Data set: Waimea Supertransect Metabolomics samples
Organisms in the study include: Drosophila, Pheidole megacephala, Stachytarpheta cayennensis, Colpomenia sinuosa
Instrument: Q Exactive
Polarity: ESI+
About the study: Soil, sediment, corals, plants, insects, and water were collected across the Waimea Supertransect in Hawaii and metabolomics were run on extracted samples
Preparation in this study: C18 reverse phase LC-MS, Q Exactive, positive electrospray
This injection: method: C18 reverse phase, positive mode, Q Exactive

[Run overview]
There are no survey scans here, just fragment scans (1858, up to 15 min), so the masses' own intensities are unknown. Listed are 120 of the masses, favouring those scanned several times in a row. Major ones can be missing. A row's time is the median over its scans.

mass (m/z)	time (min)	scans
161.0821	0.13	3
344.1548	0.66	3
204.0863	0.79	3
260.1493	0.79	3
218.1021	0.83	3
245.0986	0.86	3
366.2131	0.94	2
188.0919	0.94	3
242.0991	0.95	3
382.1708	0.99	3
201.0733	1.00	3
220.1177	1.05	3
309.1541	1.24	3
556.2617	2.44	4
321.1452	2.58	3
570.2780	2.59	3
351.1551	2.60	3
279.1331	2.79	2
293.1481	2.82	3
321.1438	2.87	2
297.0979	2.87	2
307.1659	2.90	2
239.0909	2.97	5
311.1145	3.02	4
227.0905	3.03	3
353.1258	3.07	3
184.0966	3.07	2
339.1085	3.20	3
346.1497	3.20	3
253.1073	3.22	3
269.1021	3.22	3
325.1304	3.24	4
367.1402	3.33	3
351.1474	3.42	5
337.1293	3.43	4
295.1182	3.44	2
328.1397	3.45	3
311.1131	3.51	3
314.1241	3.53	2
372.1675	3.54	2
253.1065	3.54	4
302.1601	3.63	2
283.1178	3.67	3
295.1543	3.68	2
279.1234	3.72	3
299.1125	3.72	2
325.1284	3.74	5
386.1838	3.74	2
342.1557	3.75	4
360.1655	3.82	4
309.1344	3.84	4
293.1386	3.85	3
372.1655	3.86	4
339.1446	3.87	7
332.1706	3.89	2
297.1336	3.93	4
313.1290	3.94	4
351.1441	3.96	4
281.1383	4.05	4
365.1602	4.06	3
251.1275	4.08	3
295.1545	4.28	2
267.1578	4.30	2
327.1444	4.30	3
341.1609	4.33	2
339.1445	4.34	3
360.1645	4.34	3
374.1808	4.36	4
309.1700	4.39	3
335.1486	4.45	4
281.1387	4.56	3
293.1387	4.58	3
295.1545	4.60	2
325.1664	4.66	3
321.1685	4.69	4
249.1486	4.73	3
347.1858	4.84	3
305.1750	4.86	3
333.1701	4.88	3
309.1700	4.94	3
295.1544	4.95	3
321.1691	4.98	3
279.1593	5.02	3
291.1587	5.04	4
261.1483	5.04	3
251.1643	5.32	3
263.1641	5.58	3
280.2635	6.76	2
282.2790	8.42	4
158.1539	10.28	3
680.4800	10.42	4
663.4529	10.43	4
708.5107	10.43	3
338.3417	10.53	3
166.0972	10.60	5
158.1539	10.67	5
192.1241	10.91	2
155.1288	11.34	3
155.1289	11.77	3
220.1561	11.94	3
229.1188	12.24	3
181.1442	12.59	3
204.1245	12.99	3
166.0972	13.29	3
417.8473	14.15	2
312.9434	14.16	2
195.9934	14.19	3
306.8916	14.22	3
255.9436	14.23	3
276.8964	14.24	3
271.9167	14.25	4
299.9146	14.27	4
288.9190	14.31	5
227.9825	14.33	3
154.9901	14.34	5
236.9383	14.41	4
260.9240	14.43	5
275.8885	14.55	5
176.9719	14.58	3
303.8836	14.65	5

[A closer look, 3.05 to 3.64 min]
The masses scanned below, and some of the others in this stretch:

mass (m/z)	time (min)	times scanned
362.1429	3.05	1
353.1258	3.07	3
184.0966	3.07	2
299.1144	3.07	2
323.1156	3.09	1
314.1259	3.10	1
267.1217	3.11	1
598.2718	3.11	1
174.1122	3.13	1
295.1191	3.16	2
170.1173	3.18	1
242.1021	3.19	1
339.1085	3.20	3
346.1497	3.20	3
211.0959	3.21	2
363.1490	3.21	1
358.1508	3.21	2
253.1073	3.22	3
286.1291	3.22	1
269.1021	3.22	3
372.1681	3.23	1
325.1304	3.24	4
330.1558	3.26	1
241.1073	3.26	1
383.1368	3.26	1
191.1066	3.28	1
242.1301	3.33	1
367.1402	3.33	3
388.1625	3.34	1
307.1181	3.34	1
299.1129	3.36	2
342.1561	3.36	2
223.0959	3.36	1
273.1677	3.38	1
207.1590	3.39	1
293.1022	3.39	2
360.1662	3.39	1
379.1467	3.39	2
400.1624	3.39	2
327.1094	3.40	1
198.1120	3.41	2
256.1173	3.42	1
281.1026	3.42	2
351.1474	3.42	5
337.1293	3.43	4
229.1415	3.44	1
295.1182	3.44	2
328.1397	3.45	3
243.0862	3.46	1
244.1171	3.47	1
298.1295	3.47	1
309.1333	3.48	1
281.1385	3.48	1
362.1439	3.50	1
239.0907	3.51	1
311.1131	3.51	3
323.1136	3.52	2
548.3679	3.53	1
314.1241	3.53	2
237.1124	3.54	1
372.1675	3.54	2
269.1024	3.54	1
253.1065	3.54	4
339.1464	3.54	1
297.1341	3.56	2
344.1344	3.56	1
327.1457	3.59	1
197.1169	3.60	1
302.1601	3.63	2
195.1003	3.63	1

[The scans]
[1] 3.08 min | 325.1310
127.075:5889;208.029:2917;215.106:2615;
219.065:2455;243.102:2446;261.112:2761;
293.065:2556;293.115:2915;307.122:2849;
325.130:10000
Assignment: Losses from the precursor: H2O to 307.122.

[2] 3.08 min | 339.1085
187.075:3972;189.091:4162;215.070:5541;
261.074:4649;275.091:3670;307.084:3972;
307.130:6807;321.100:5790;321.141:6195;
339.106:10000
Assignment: Ion formula probably C16H19O8+. A better scan would help confirm this. Estimated probability 0.81.
Annotated peaks: 187.075 C12H11O2+ | 189.091 C12H13O2+ | 275.091 C15H15O5+ (loss of CH2O2 + H2O) | 339.106 C16H19O8+ (precursor)
Chance of each structure for C16H18O8 [M+H]+: COC(=O)C1(O)OC2CC13C(=CC(=O)C3C)C1(C)COC(=O)C21O 0.21 | none of these 0.79

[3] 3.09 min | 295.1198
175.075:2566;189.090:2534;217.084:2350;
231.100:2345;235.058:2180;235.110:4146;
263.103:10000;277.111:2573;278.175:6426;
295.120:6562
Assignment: Losses from the precursor: H2O to 277.111.

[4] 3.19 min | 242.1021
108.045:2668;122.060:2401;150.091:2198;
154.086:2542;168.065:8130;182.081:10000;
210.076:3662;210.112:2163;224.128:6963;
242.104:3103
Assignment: Ion C11H16NO5+, likely [M+H]+ of C11H15NO5; structure open. Estimated probability 0.94.
Annotated peaks: 108.045 C6H6NO+ | 122.060 C7H8NO+ | 150.091 C9H12NO+ (loss of C2H4O4) | 154.086 C8H12NO2+ (loss of C3H4O3) | 168.065 C8H10NO3+ (loss of C3H6O2) | 182.081 C9H12NO3+ (loss of C2H4O2) | 210.076 C10H12NO4+ (loss of CH4O) | 242.104 C11H16NO5+ (precursor)

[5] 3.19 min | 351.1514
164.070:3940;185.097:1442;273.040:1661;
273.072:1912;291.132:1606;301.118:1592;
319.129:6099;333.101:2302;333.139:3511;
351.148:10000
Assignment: Losses from the precursor: C2H4O2 to 291.132.

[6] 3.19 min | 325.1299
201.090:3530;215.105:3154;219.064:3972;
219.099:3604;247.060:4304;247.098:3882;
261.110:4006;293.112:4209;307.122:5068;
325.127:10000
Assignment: Likely calcium adduct ion: CaC13H26O5Na+. Estimated probability 0.57.

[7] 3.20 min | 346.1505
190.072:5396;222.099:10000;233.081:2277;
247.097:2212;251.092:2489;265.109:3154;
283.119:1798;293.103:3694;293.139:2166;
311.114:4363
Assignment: Ion formula probably C15H24NO8+. Another ion of the same compound would help confirm this. Estimated probability 0.87.
Annotated peaks: 190.072 C7H12NO5+ | 222.099 C8H16NO6+ | 233.081 C13H13O4+ | 247.097 C14H15O4+ | 251.092 C13H15O5+ | 265.109 C14H17O5+ | 283.119 C14H19O6+ (loss of CH5NO2) | 293.103 C15H17O6+ (loss of 2 H2O + NH3) | 311.114 C15H19O7+ (loss of H2O + NH3)

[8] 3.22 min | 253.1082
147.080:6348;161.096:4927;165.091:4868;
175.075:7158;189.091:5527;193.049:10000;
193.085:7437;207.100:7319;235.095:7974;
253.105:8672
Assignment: Unknown.

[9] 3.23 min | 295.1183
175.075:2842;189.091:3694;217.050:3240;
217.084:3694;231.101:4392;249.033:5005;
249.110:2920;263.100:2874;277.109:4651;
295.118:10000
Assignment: Ion C15H19O6+, likely [M+H]+ of C15H18O6; structure open. A better scan would help confirm this. Estimated probability 0.72.
Annotated peaks: 175.075 C11H11O2+ | 189.091 C12H13O2+ | 217.050 C12H9O4+ | 277.109 C15H17O5+ (loss of H2O) | 295.118 C15H19O6+ (precursor)

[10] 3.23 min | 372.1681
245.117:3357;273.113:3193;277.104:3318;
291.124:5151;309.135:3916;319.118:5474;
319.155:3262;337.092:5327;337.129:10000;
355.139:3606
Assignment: Ion C17H26NO8+, likely [M+NH4]+ of C17H22O8; structure open. Estimated probability 0.95.
Annotated peaks: 245.117 C15H17O3+ | 273.113 C16H17O4+ | 291.124 C16H19O5+ | 309.135 C16H21O6+ (loss of CH5NO2) | 319.118 C17H19O6+ (loss of 2 H2O + NH3) | 337.129 C17H21O7+ (loss of H2O + NH3) | 355.139 C17H23O8+ (loss of NH3)

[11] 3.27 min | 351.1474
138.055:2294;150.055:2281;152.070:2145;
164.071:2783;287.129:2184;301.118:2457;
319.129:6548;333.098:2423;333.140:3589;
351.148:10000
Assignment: Not annotated.

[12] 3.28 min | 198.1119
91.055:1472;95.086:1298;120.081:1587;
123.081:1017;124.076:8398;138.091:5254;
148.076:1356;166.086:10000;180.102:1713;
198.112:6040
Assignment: The ion is C10H16NO3+. Estimated probability 1.00.
Annotated peaks: 91.055 C7H7+ | 95.086 C7H11+ | 120.081 C8H10N+ (loss of C2H6O3) | 123.081 C8H11O+ (loss of C2H5NO2) | 124.076 C7H10NO+ (loss of C3H6O2) | 138.091 C8H12NO+ (loss of C2H4O2) | 148.076 C9H10NO+ | 166.086 C9H12NO2+ (loss of CH4O) | 180.102 C10H14NO2+ (loss of H2O) | 198.112 C10H16NO3+ (precursor)

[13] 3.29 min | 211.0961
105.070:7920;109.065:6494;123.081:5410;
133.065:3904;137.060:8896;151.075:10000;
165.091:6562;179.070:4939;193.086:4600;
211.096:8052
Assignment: The ion is C11H15O4+. Estimated probability 1.00.
Annotated peaks: 105.070 C8H9+ | 109.065 C7H9O+ | 123.081 C8H11O+ (loss of C3H4O3) | 133.065 C9H9O+ (loss of C2H6O3) | 137.060 C8H9O2+ (loss of C3H6O2) | 151.075 C9H11O2+ (loss of C2H4O2) | 165.091 C10H13O2+ (loss of CH2O2) | 179.070 C10H11O3+ (loss of CH4O) | 193.086 C11H13O3+ (loss of H2O) | 211.096 C11H15O4+ (precursor)

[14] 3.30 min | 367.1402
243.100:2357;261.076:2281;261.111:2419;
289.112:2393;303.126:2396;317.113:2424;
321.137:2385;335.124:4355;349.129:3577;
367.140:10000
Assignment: Ion C18H23O8+, likely [M+H]+ of C18H22O8; structure open. Estimated probability 0.92.
Annotated peaks: 261.076 C14H13O5+ | 349.129 C18H21O7+ (loss of H2O) | 367.140 C18H23O8+ (precursor)

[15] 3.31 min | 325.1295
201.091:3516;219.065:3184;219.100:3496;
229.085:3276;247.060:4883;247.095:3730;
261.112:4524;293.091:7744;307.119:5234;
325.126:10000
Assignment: Losses from the precursor: H2O to 307.119.

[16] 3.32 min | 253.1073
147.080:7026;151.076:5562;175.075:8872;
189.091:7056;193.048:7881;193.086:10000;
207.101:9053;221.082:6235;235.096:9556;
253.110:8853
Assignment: Losses from the precursor: CH4O to 221.082, CH2O2 + H2O to 189.091.

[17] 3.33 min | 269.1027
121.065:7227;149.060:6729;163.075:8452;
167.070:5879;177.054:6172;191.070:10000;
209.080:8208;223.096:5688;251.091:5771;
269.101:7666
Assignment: The ion is C13H17O6+. Estimated probability 1.00.
Annotated peaks: 121.065 C8H9O+ | 149.060 C9H9O2+ | 163.075 C10H11O2+ | 167.070 C9H11O3+ | 177.054 C10H9O3+ (loss of C3H8O3) | 191.070 C11H11O3+ (loss of C2H6O3) | 209.080 C11H13O4+ (loss of C2H4O2) | 223.096 C12H15O4+ (loss of CH2O2) | 251.091 C13H15O5+ (loss of H2O) | 269.101 C13H17O6+ (precursor)

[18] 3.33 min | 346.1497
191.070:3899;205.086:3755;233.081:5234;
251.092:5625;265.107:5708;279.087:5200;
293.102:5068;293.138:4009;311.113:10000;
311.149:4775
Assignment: Ion C15H24NO8+, likely [M+NH4]+ of C15H20O8; structure open. Estimated probability 0.96.
Annotated peaks: 205.086 C12H13O3+ | 233.081 C13H13O4+ | 251.092 C13H15O5+ | 265.107 C14H17O5+ | 279.087 C14H15O6+ | 293.102 C15H17O6+ (loss of 2 H2O + NH3) | 311.113 C15H19O7+ (loss of H2O + NH3)

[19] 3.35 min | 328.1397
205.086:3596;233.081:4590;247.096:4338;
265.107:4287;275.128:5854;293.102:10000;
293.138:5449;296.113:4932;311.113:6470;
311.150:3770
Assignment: The ion is C15H22NO7+. Estimated probability 1.00.
Annotated peaks: 205.086 C12H13O3+ | 233.081 C13H13O4+ | 247.096 C14H15O4+ | 265.107 C14H17O5+ (loss of CH5NO2) | 293.102 C15H17O6+ (loss of H2O + NH3) | 296.113 C14H18NO6+ (loss of CH4O) | 311.113 C15H19O7+ (loss of NH3)

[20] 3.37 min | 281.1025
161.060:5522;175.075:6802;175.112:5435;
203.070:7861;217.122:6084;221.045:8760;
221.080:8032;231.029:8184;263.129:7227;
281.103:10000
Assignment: The ion is C14H17O6+. Estimated probability 0.94.
Annotated peaks: 161.060 C10H9O2+ | 175.075 C11H11O2+ | 175.112 C12H15O+ | 203.070 C12H11O3+ (loss of C2H6O3) | 221.045 C11H9O5+ (loss of C3H8O) | 281.103 C14H17O6+ (precursor)

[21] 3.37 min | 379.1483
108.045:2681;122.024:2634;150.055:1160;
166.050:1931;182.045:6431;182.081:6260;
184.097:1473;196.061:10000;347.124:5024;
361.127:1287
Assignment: Ion C18H23N2O7+, likely [M+H]+ of C18H22N2O7; structure open. Estimated probability 0.77.
Annotated peaks: 108.045 C6H6NO+ | 122.024 C6H4NO2+ | 150.055 C8H8NO2+ | 166.050 C8H8NO3+ | 182.045 C8H8NO4+ | 182.081 C9H12NO3+ | 184.097 C9H14NO3+ | 196.061 C9H10NO4+ | 347.124 C17H19N2O6+ (loss of CH4O)

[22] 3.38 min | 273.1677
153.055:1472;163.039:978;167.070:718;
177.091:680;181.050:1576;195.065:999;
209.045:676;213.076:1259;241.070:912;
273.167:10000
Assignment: The ion is C12H26NaO5+. Another ion of the same compound would help confirm this.

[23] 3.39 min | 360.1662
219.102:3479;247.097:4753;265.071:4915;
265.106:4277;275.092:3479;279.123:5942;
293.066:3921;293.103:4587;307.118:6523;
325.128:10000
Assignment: Ion C16H26NO8+, likely [M+NH4]+ of C16H22O8; structure open. Estimated probability 0.98.
Annotated peaks: 219.102 C13H15O3+ | 247.097 C14H15O4+ | 265.071 C13H13O6+ | 275.092 C15H15O5+ | 279.123 C15H19O5+ | 293.103 C15H17O6+ | 307.118 C16H19O6+ (loss of 2 H2O + NH3) | 325.128 C16H21O7+ (loss of H2O + NH3)

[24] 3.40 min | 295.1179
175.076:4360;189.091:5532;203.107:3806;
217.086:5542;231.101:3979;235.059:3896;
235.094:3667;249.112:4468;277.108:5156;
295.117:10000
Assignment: The ion is C15H19O6+. Estimated probability 0.99.
Annotated peaks: 175.076 C11H11O2+ | 189.091 C12H13O2+ | 203.107 C13H15O2+ (loss of C2H4O4) | 217.086 C13H13O3+ (loss of C2H6O3) | 231.101 C14H15O3+ (loss of CH2O2 + H2O) | 249.112 C14H17O4+ (loss of CH2O2) | 277.108 C15H17O5+ (loss of H2O) | 295.117 C15H19O6+ (precursor)

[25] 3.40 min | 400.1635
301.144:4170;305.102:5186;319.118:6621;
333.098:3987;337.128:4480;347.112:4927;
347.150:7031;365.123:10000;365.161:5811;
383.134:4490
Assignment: Unassigned.

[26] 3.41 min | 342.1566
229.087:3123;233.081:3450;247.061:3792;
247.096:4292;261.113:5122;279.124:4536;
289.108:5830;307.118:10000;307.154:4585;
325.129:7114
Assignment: The ion is C16H24NO7+. Estimated probability 1.00.
Annotated peaks: 229.087 C14H13O3+ | 233.081 C13H13O4+ | 247.061 C13H11O5+ | 247.096 C14H15O4+ | 261.113 C15H17O4+ | 279.124 C15H19O5+ (loss of CH5NO2) | 289.108 C16H17O5+ (loss of 2 H2O + NH3) | 307.118 C16H19O6+ (loss of H2O + NH3) | 325.129 C16H21O7+ (loss of NH3)

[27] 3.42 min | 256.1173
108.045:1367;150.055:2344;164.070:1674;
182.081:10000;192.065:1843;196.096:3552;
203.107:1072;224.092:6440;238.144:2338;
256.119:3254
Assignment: The ion is C12H18NO5+. Estimated probability 1.00.
Annotated peaks: 108.045 C6H6NO+ | 150.055 C8H8NO2+ | 164.070 C9H10NO2+ (loss of C3H8O3) | 182.081 C9H12NO3+ (loss of C3H6O2) | 192.065 C10H10NO3+ | 196.096 C10H14NO3+ (loss of C2H4O2) | 224.092 C11H14NO4+ (loss of CH4O) | 256.119 C12H18NO5+ (precursor)

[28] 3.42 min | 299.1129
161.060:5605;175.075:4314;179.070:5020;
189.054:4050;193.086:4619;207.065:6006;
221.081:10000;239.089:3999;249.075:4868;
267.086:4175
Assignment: Ion C14H19O7+, likely [M+H]+ of C14H18O7; structure open. Estimated probability 0.90.
Annotated peaks: 161.060 C10H9O2+ | 175.075 C11H11O2+ | 179.070 C10H11O3+ | 189.054 C11H9O3+ | 193.086 C11H13O3+ | 207.065 C11H11O4+ (loss of C3H8O3) | 221.081 C12H13O4+ (loss of C2H6O3) | 249.075 C13H13O5+ | 267.086 C13H15O6+ (loss of CH4O)

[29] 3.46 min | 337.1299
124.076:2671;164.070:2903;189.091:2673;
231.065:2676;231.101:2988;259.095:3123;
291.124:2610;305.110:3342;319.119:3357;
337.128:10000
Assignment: Ion formula probably C17H21O7+. Estimated probability 0.62.
Annotated peaks: 189.091 C12H13O2+ | 231.065 C13H11O4+ | 291.124 C16H19O5+ (loss of CH2O2) | 319.119 C17H19O6+ (loss of H2O) | 337.128 C17H21O7+ (precursor)

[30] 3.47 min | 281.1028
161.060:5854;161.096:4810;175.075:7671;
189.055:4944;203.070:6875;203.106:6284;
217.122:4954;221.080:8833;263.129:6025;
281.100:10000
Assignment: Appears at about the same time as scan 28, and together they fit one molecule, C14H18O7, as [M+H]+ there and [M+H-H2O]+ here. From this scan alone: Unassigned.

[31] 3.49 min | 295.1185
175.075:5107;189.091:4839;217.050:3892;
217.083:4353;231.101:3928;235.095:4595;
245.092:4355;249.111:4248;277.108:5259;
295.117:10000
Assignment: The ion is C15H19O6+. Estimated probability 1.00.
Annotated peaks: 175.075 C11H11O2+ | 189.091 C12H13O2+ | 217.050 C12H9O4+ | 231.101 C14H15O3+ (loss of CH2O2 + H2O) | 277.108 C15H17O5+ (loss of H2O) | 295.117 C15H19O6+ (precursor)

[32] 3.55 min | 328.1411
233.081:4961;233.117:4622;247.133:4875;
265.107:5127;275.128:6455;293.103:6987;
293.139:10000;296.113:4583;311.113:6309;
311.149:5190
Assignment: Ion formula probably C15H22NO7+. Estimated probability 0.79.
Annotated peaks: 233.081 C13H13O4+ | 233.117 C14H17O3+ (loss of CH5NO4) | 265.107 C14H17O5+ (loss of CH5NO2) | 293.103 C15H17O6+ (loss of H2O + NH3) | 296.113 C14H18NO6+ (loss of CH4O) | 311.113 C15H19O7+ (loss of NH3)

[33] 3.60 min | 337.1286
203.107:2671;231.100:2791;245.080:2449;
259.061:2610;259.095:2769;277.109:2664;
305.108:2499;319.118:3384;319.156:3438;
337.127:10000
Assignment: Ion formula probably C17H21O7+. Estimated probability 0.81.
Annotated peaks: 203.107 C13H15O2+ | 259.061 C14H11O5+ | 277.109 C15H17O5+ (loss of C2H4O2) | 319.118 C17H19O6+ (loss of H2O) | 337.127 C17H21O7+ (precursor)

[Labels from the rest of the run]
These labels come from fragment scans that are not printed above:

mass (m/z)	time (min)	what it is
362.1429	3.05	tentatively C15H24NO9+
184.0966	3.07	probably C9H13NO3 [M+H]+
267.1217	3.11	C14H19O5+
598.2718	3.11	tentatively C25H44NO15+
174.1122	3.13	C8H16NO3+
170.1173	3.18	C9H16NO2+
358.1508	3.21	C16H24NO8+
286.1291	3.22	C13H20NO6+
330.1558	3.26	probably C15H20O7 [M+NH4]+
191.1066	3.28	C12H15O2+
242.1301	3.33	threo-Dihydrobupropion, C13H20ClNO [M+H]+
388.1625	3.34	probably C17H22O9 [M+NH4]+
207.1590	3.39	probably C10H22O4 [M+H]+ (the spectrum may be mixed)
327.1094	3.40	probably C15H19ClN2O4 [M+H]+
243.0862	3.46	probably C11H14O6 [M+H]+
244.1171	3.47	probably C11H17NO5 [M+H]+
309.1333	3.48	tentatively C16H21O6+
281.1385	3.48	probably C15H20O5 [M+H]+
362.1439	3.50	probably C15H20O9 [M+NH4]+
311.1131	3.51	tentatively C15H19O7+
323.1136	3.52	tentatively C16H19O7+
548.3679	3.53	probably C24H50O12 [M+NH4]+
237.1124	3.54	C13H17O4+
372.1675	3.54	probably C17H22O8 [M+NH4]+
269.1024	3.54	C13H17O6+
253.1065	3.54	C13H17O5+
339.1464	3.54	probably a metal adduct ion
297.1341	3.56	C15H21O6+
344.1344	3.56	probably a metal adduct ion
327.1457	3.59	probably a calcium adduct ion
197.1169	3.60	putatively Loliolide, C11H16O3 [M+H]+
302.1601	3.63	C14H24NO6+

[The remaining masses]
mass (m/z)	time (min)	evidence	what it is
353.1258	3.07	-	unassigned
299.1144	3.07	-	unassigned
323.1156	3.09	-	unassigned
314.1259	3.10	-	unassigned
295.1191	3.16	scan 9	probably C15H18O6 [M+H]+
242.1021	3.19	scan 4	probably C11H15NO5 [M+H]+
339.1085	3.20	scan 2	tentatively C16H19O8+
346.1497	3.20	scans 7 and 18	probably C15H20O8 [M+NH4]+
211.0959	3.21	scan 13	C11H15O4+
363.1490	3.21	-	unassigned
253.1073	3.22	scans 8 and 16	unassigned
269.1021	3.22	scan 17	C13H17O6+
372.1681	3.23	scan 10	probably C17H22O8 [M+NH4]+
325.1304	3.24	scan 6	probably a calcium adduct ion
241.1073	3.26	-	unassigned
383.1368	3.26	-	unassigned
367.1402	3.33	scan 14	probably C18H22O8 [M+H]+
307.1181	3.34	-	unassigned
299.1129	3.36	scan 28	probably C14H18O7 [M+H]+
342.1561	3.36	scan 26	C16H24NO7+
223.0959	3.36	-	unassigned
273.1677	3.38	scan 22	probably C12H26NaO5+
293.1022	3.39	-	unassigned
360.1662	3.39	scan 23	probably C16H22O8 [M+NH4]+
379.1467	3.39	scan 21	probably C18H22N2O7 [M+H]+
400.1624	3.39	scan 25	unassigned
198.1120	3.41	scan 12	C10H16NO3+
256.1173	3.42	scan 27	C12H18NO5+
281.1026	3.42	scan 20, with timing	probably [M+H-H2O]+ of the molecule that gives 299.1129 (C14H18O7)
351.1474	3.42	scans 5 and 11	unassigned
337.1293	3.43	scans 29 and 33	tentatively C17H21O7+
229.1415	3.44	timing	probably [M+Na]+ of the molecule that gives 207.1590 (C10H22O4)
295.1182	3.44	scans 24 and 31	C15H19O6+
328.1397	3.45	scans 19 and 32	C15H22NO7+
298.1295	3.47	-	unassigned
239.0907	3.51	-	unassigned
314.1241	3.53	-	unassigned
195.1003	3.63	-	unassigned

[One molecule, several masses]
- At 3.36 min, 2 masses probably come from one molecule, C14H18O7: 299.1129 [M+H]+ and 281.1026 [M+H-H2O]+.
- At 3.39 min, 2 masses probably come from one molecule, C10H22O4: 207.1590 [M+H]+ and 229.1415 [M+Na]+.